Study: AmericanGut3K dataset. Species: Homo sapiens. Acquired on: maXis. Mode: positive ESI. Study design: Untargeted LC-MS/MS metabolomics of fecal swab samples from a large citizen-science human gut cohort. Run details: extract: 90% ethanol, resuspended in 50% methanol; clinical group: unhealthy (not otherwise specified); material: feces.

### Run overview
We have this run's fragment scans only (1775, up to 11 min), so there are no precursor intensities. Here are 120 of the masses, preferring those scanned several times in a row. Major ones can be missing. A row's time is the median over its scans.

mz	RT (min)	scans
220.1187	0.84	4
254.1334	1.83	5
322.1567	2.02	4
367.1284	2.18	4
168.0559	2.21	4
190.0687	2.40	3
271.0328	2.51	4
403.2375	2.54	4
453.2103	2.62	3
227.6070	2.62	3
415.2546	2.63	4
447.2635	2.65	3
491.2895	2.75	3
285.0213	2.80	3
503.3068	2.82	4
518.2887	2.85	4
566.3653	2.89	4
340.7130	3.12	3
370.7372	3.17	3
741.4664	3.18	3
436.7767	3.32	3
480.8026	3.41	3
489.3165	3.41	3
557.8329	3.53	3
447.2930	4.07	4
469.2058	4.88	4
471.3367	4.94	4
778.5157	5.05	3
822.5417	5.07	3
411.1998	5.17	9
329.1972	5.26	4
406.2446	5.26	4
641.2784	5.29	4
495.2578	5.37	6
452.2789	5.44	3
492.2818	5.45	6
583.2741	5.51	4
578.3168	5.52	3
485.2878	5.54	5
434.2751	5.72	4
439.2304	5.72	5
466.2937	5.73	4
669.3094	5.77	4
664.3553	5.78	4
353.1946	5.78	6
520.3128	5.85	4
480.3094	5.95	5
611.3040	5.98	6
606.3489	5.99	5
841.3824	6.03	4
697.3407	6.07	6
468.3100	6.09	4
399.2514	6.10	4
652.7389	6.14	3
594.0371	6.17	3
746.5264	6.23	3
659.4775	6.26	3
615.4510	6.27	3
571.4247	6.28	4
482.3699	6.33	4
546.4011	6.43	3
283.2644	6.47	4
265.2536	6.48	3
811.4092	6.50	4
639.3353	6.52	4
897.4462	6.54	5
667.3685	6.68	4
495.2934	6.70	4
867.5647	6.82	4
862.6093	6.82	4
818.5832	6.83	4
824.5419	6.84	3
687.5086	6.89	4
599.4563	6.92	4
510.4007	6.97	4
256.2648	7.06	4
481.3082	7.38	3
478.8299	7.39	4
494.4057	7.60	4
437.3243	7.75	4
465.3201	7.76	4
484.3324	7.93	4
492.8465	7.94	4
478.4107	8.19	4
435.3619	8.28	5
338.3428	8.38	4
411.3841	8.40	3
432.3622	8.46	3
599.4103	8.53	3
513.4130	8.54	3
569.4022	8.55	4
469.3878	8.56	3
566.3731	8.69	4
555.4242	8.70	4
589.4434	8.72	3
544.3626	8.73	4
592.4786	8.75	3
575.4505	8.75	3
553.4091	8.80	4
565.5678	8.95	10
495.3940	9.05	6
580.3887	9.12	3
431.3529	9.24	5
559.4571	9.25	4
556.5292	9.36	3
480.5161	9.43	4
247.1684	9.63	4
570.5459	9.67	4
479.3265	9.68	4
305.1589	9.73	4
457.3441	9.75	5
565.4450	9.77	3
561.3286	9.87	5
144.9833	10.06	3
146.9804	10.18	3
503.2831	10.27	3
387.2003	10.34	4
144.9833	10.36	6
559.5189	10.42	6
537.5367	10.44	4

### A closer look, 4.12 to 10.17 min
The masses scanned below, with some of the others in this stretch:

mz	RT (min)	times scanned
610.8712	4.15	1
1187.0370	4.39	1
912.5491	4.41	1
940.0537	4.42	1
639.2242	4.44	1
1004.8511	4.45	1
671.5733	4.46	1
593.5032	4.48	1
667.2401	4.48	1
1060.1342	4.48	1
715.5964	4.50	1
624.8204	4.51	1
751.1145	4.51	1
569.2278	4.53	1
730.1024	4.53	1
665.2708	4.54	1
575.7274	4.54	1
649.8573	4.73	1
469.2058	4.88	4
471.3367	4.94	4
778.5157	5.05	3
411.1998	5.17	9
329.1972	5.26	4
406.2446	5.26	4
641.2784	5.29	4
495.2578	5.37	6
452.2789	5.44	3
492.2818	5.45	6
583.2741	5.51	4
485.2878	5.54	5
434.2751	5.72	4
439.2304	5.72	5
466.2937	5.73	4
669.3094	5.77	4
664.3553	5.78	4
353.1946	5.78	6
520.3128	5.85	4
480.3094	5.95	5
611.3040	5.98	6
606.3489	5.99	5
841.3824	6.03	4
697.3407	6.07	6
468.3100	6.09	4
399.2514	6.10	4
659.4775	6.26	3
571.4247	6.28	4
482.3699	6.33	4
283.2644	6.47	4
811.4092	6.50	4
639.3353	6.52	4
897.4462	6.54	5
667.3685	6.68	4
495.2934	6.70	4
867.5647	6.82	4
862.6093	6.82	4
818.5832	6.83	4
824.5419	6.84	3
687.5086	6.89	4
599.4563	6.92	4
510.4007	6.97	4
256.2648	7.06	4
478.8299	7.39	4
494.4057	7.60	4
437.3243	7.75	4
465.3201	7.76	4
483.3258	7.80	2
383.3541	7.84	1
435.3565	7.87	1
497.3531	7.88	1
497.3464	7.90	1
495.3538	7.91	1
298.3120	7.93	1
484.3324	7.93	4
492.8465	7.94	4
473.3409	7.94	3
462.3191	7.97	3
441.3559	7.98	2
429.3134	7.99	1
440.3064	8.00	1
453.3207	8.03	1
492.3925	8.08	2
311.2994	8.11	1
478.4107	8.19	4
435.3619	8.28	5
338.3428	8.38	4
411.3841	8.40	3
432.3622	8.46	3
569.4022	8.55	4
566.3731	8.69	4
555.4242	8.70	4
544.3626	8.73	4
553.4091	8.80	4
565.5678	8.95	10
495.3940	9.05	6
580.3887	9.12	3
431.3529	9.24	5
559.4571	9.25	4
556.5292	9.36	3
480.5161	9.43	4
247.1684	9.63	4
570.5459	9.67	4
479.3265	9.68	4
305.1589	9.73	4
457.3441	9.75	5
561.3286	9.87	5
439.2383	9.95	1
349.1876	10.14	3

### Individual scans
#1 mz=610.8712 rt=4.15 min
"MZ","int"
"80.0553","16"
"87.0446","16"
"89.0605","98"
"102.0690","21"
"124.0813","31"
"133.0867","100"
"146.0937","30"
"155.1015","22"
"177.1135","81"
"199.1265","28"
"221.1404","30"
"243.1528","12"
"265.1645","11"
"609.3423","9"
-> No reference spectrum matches. No confident formula. Low-mass fragments fit 89.0605 C4H9O2+, 87.0446 C4H7O2+. Commonly read as 89.0605 (polyethylene glycol unit), though other structures fit.

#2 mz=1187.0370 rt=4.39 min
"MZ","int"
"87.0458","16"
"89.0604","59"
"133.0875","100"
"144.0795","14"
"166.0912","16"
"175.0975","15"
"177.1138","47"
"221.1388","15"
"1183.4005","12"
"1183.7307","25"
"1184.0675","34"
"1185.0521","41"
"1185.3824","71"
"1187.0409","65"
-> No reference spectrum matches. No confident formula. Low-mass fragments fit 89.0604 C4H9O2+. Commonly read as 89.0604 (polyethylene glycol unit), though other structures fit.

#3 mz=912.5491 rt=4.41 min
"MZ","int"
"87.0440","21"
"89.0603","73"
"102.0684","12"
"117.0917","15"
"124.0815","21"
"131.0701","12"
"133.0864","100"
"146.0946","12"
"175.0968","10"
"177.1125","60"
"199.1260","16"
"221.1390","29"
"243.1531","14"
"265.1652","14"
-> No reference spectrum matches. No confident formula. Low-mass fragments fit 117.0917 C6H13O2+, 89.0603 C4H9O2+, 87.0440 C4H7O2+. Commonly read as 89.0603 (polyethylene glycol unit), though other structures fit.

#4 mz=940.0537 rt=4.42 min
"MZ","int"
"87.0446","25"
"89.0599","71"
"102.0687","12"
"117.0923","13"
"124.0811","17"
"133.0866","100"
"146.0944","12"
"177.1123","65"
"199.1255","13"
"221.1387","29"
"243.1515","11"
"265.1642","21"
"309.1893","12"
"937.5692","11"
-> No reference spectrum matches. No confident formula. Low-mass fragments fit 89.0599 C4H9O2+, 87.0446 C4H7O2+. Commonly read as 89.0599 (polyethylene glycol unit), though other structures fit.

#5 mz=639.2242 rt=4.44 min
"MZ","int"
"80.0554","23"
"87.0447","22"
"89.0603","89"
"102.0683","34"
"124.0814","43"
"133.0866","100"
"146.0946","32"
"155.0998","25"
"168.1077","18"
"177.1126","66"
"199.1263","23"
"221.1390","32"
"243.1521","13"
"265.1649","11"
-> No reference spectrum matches. No confident formula. Low-mass fragments fit 89.0603 C4H9O2+, 87.0447 C4H7O2+. Commonly read as 89.0603 (polyethylene glycol unit), though other structures fit.

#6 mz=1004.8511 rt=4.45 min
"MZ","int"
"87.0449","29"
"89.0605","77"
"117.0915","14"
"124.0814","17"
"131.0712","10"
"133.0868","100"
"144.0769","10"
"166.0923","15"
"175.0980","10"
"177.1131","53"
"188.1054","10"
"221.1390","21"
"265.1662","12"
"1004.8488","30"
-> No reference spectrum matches. No confident formula. Low-mass fragments fit 117.0915 C6H13O2+, 89.0605 C4H9O2+. Commonly read as 89.0605 (polyethylene glycol unit), though other structures fit.

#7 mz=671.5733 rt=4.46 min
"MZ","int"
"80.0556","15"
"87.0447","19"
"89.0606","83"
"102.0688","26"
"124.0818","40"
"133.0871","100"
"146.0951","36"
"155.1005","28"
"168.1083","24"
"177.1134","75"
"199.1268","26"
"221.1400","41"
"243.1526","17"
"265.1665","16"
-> Ion formula probably C45H76NaO2+. The call may need more than this one scan. Much of the strong signal is not assigned to this ion.

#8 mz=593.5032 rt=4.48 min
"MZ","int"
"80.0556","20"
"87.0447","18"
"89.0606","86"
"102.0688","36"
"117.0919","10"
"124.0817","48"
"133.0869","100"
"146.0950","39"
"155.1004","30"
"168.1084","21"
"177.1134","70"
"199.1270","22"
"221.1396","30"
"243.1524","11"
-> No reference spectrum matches. No confident formula. Low-mass fragments fit 87.0447 C4H7O2+.

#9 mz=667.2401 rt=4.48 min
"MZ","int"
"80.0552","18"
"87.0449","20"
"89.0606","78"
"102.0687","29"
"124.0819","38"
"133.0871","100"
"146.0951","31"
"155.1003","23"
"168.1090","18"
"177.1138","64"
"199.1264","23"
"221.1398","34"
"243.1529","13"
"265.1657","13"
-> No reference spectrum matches. No confident formula. Low-mass fragments fit 89.0606 C4H9O2+, 87.0449 C4H7O2+. Commonly read as 89.0606 (polyethylene glycol unit), though other structures fit.

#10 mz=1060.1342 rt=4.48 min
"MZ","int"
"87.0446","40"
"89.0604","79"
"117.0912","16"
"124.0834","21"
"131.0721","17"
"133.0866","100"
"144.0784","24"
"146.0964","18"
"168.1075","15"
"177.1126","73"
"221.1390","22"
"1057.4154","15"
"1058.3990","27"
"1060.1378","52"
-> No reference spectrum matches. No confident formula. Low-mass fragments fit 146.0964 C10H12N+, 117.0912 C6H13O2+, 89.0604 C4H9O2+, 87.0446 C4H7O2+. Commonly read as 89.0604 (polyethylene glycol unit), though other structures fit.

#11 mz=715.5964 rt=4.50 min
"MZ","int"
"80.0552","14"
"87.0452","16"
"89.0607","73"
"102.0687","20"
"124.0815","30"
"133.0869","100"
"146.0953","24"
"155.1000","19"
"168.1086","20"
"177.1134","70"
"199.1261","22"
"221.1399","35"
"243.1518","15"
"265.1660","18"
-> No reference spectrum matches. No confident formula. Low-mass fragments fit 146.0953 C10H12N+.

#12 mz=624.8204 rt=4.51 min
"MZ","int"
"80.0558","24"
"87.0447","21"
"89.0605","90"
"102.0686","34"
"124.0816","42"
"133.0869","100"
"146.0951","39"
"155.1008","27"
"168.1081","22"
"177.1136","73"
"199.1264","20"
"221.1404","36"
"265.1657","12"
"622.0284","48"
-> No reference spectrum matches. No confident formula. Low-mass fragments fit 89.0605 C4H9O2+, 87.0447 C4H7O2+. Commonly read as 89.0605 (polyethylene glycol unit), though other structures fit.

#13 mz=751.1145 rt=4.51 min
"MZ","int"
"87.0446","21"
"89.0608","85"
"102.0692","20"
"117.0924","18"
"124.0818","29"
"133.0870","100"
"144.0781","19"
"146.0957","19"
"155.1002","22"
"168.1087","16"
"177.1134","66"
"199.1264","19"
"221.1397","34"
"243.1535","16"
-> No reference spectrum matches. No confident formula. Low-mass fragments fit 146.0957 C10H12N+, 87.0446 C4H7O2+.

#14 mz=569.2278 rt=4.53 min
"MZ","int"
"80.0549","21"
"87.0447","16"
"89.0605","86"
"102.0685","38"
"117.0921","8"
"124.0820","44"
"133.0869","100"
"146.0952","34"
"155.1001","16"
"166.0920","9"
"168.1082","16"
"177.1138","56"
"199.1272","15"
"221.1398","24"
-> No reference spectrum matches. No confident formula. Low-mass fragments fit 89.0605 C4H9O2+, 87.0447 C4H7O2+. Commonly read as 89.0605 (polyethylene glycol unit), though other structures fit.

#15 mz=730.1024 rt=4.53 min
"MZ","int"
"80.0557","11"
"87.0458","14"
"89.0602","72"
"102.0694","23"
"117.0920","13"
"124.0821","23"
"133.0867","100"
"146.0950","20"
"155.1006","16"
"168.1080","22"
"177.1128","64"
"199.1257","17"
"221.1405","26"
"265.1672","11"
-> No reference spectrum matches. No confident formula. Low-mass fragments fit 89.0602 C4H9O2+. Commonly read as 89.0602 (polyethylene glycol unit), though other structures fit.

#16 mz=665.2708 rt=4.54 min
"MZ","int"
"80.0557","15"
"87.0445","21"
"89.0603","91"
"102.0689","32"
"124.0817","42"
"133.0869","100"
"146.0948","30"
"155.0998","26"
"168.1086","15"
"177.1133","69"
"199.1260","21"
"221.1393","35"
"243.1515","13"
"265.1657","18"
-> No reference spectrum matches. No confident formula. Low-mass fragments fit 89.0603 C4H9O2+, 87.0445 C4H7O2+. Commonly read as 89.0603 (polyethylene glycol unit), though other structures fit.

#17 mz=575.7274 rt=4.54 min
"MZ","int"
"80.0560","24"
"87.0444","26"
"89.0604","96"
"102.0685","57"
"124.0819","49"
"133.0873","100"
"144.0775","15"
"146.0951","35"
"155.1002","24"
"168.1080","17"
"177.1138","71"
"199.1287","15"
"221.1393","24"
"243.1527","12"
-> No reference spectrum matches. No confident formula. Low-mass fragments fit 89.0604 C4H9O2+, 87.0444 C4H7O2+. Commonly read as 89.0604 (polyethylene glycol unit), though other structures fit.

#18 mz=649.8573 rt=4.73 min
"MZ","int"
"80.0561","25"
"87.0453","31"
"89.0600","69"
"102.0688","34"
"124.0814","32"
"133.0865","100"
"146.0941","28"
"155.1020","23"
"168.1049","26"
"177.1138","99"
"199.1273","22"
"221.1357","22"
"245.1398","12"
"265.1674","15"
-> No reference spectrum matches. No confident formula. Low-mass fragments fit 89.0600 C4H9O2+. Commonly read as 89.0600 (polyethylene glycol unit), though other structures fit.

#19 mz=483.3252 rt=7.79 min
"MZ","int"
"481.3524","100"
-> Ion formula probably C26H47N2O4S+. Another ion of the same compound would help confirm this. Much of the strong signal is not assigned to this ion.

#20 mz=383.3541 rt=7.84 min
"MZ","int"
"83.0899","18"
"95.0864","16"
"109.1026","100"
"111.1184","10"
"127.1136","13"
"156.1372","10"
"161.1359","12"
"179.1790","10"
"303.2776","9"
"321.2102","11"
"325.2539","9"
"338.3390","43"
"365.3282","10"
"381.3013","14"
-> Composition C24H47O3+; not identified further. This scan alone may not settle the call.

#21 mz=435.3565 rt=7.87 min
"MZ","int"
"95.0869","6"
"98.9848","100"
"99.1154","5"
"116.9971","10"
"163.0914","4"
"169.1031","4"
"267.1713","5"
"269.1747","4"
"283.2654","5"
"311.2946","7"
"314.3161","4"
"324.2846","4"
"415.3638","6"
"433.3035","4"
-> Likely formula C24H51O4P ([M+H]+, ion C24H52O4P+). This scan alone may not settle the call. (p = 0.82).
Structure candidates for C24H51O4P [M+H]+, most likely first:
- Tris(2-ethylhexyl)phosphate, CCCCC(CC)COP(=O)(OCC(CC)CCCC)OCC(CC)CCCC: 27%
- didodecyl hydrogen phosphate, CCCCCCCCCCCCOP(=O)(O)OCCCCCCCCCCCC: 6%
- trioctyl phosphate, CCCCCCCCOP(=O)(OCCCCCCCC)OCCCCCCCC: 4%
- tetracosyl dihydrogen phosphate, CCCCCCCCCCCCCCCCCCCCCCCCOP(=O)(O)O: 3%
- not listed: 60%

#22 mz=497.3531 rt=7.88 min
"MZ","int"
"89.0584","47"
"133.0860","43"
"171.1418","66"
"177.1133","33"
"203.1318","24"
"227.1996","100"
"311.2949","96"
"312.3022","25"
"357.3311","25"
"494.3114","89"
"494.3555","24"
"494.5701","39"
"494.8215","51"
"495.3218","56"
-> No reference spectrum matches. No confident formula.

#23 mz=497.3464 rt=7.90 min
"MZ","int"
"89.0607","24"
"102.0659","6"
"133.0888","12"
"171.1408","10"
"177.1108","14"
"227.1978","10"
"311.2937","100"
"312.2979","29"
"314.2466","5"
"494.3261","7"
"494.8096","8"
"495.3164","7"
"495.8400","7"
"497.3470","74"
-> Ion formula probably C26H50NaO7+. Another ion of the same compound would help confirm this. (p = 0.68)

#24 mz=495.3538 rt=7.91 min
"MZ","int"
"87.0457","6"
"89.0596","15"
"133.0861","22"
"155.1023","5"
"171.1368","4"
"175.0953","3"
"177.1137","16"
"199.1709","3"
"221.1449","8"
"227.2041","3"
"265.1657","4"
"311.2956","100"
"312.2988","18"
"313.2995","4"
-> Ion formula probably C24H52N2O6P+. This scan alone may not settle the call. (p = 0.79)

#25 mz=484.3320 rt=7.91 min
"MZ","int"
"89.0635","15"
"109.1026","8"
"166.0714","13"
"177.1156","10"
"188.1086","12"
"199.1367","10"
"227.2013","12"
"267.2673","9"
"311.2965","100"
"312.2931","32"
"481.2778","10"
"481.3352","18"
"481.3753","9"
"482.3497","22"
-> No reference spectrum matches. No confident formula.

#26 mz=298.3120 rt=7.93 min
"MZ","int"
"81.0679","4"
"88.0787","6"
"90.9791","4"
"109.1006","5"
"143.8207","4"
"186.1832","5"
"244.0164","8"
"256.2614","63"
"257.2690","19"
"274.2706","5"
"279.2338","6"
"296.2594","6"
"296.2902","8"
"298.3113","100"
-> Likely formula C19H39NO ([M+H]+, ion C19H40NO+). This scan alone may not settle the call. (p = 0.82).
Structure candidates for C19H39NO [M+H]+, most likely first:
- Hexadecanoic acid propylamide, CCCCCCCCCCCCCCCC(=O)NCCC: 22%
- Palmitoylisopropylamide, CCCCCCCCCCCCCCCC(=O)NC(C)C: 4%
- not listed: 74%

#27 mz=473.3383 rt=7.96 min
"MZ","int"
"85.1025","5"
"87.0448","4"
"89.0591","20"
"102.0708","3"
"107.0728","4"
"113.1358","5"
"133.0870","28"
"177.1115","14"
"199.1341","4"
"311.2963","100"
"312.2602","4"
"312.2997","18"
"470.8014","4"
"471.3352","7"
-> Ion formula probably C28H45N2O4+. This scan alone may not settle the call.

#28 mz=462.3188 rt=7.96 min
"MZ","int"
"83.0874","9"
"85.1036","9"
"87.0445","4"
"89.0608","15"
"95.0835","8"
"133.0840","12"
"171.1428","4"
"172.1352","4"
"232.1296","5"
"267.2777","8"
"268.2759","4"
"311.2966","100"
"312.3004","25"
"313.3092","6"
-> Ion formula probably C27H44NO5+. This scan alone may not settle the call.

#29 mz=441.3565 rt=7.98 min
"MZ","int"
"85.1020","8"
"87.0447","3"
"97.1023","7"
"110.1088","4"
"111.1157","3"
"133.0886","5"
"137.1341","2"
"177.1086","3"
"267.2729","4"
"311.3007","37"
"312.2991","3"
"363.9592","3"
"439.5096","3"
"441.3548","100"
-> Ion formula probably C26H49O5+. This scan alone may not settle the call.

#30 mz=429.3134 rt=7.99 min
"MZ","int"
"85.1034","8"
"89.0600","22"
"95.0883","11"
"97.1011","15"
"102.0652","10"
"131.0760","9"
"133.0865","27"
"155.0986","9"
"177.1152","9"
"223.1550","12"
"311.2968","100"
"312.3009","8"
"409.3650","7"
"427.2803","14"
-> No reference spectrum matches. No confident formula. Low-mass fragments fit 102.0652 C3H8N3O+, 97.1011 C7H13+, 89.0600 C4H9O2+. Commonly read as 89.0600 (polyethylene glycol unit), though other structures fit.

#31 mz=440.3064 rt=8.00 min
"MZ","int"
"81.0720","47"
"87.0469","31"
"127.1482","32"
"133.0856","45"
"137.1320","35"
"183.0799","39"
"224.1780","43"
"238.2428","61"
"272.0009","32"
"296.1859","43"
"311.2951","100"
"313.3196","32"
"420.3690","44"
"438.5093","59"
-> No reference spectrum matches. No confident formula. Low-mass fragments fit 137.1320 C10H17+, 127.1482 C9H19+.

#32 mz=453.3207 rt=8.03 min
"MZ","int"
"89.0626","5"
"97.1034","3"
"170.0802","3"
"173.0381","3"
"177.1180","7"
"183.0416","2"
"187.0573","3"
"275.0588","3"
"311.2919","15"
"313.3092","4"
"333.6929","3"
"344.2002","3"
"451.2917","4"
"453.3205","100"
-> Ion formula probably C26H45O6+. This scan alone may not settle the call.

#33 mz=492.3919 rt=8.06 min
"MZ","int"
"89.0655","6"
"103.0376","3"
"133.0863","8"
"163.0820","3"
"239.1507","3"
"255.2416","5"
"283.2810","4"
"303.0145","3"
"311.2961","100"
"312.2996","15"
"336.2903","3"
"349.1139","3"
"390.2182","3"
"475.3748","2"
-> Ion formula probably C26H54NO7+. Another ion of the same compound would help confirm this.

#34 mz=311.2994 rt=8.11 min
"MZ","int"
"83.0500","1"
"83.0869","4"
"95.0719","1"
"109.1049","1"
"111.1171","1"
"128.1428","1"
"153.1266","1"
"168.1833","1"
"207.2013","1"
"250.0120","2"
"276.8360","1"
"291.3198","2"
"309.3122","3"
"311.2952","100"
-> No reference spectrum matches. No confident formula. Low-mass fragments fit 111.1171 C8H15+.

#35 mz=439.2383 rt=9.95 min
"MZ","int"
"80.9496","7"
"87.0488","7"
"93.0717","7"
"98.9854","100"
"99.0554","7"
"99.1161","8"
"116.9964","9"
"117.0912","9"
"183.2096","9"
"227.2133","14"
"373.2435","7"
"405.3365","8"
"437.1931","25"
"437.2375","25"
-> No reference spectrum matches. No confident formula. Low-mass fragments fit 117.0912 C6H13O2+, 99.1161 C7H15+, 99.0554 C4H7N2O+.

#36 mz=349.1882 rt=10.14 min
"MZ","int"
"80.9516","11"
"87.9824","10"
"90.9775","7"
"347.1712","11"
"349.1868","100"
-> Ion formula probably C20H26N2NaO2+.

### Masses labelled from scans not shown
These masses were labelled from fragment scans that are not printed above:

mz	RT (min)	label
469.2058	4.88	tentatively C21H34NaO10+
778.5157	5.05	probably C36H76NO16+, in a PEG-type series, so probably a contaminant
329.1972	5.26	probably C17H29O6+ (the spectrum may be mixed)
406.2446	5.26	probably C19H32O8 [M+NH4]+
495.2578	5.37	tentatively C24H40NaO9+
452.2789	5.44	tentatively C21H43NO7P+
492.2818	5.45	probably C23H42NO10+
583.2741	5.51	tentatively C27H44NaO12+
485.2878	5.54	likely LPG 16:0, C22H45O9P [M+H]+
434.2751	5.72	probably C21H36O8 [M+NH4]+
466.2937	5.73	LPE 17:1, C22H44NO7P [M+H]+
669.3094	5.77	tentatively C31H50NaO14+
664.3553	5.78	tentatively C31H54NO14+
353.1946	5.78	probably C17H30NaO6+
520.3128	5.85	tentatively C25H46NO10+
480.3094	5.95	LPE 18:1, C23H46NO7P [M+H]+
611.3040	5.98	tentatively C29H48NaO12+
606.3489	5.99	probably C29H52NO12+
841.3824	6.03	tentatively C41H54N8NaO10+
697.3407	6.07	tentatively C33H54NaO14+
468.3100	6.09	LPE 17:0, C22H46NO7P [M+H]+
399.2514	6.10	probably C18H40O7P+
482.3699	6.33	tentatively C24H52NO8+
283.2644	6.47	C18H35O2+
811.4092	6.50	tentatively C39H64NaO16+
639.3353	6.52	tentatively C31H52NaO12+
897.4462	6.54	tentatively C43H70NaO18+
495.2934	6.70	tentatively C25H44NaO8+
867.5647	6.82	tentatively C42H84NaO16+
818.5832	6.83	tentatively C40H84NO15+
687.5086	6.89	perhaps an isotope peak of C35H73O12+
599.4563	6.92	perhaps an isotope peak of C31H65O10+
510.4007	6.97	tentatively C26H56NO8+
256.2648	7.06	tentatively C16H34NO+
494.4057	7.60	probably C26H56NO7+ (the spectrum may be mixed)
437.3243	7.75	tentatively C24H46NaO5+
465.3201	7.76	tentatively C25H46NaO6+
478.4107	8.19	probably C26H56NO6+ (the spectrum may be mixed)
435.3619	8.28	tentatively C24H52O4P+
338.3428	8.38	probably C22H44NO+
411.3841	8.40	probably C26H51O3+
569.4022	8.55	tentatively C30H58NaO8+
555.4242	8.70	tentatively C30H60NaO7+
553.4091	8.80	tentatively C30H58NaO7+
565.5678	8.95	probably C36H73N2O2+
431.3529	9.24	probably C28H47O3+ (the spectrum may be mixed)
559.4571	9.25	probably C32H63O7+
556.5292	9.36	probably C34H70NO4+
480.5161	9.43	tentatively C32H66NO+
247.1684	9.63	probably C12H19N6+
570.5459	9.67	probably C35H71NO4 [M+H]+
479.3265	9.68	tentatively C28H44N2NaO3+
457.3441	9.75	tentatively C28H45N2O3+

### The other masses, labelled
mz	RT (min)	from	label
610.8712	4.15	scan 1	unknown
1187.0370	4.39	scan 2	unknown
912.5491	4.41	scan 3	unknown
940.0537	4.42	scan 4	unknown
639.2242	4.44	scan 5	unknown
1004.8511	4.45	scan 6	unknown
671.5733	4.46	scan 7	tentatively C45H76NaO2+ (the spectrum may be mixed)
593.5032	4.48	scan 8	unknown
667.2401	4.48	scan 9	unknown
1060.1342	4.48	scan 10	unknown
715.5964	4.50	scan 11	unknown
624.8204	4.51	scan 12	unknown
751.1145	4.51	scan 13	unknown
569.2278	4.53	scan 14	unknown
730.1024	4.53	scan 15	unknown
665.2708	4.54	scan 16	unknown
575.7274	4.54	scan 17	unknown
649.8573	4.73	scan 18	unknown
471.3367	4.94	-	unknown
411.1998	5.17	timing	probably [M+Na]+ of the molecule that gives 406.2446 (C19H32O8)
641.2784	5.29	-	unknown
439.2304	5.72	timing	probably [M+Na]+ of the molecule that gives 434.2751 (C21H36O8)
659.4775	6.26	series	likely a PEG-type polymer or detergent, one of a series with steps of C2H4O
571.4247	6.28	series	likely a PEG-type polymer or detergent, one of a series with steps of C2H4O
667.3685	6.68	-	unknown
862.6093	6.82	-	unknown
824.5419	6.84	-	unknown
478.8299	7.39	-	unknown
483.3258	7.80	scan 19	tentatively C26H47N2O4S+ (the spectrum may be mixed)
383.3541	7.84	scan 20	probably C24H47O3+
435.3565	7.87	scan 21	probably C24H51O4P [M+H]+
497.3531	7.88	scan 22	unknown
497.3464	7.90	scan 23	tentatively C26H50NaO7+
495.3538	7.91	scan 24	tentatively C24H52N2O6P+
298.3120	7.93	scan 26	probably C19H39NO [M+H]+
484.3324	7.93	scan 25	unknown
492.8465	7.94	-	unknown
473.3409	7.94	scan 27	tentatively C28H45N2O4+
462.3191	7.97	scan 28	tentatively C27H44NO5+
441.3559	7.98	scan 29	tentatively C26H49O5+
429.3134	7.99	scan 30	unknown
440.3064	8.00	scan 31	unknown
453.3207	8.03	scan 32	tentatively C26H45O6+
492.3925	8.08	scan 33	tentatively C26H54NO7+
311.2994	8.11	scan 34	unknown
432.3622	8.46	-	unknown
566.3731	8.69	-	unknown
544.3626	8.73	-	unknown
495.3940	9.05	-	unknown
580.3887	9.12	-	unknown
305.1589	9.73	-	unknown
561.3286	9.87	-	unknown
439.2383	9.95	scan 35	unknown
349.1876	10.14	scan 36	tentatively C20H26N2NaO2+

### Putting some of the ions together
- At 5.26 min, 2 masses probably come from one molecule, C19H32O8: 406.2446 [M+NH4]+ and 411.1998 [M+Na]+.
- At 5.72 min, 2 masses probably come from one molecule, C21H36O8: 434.2751 [M+NH4]+ and 439.2304 [M+Na]+.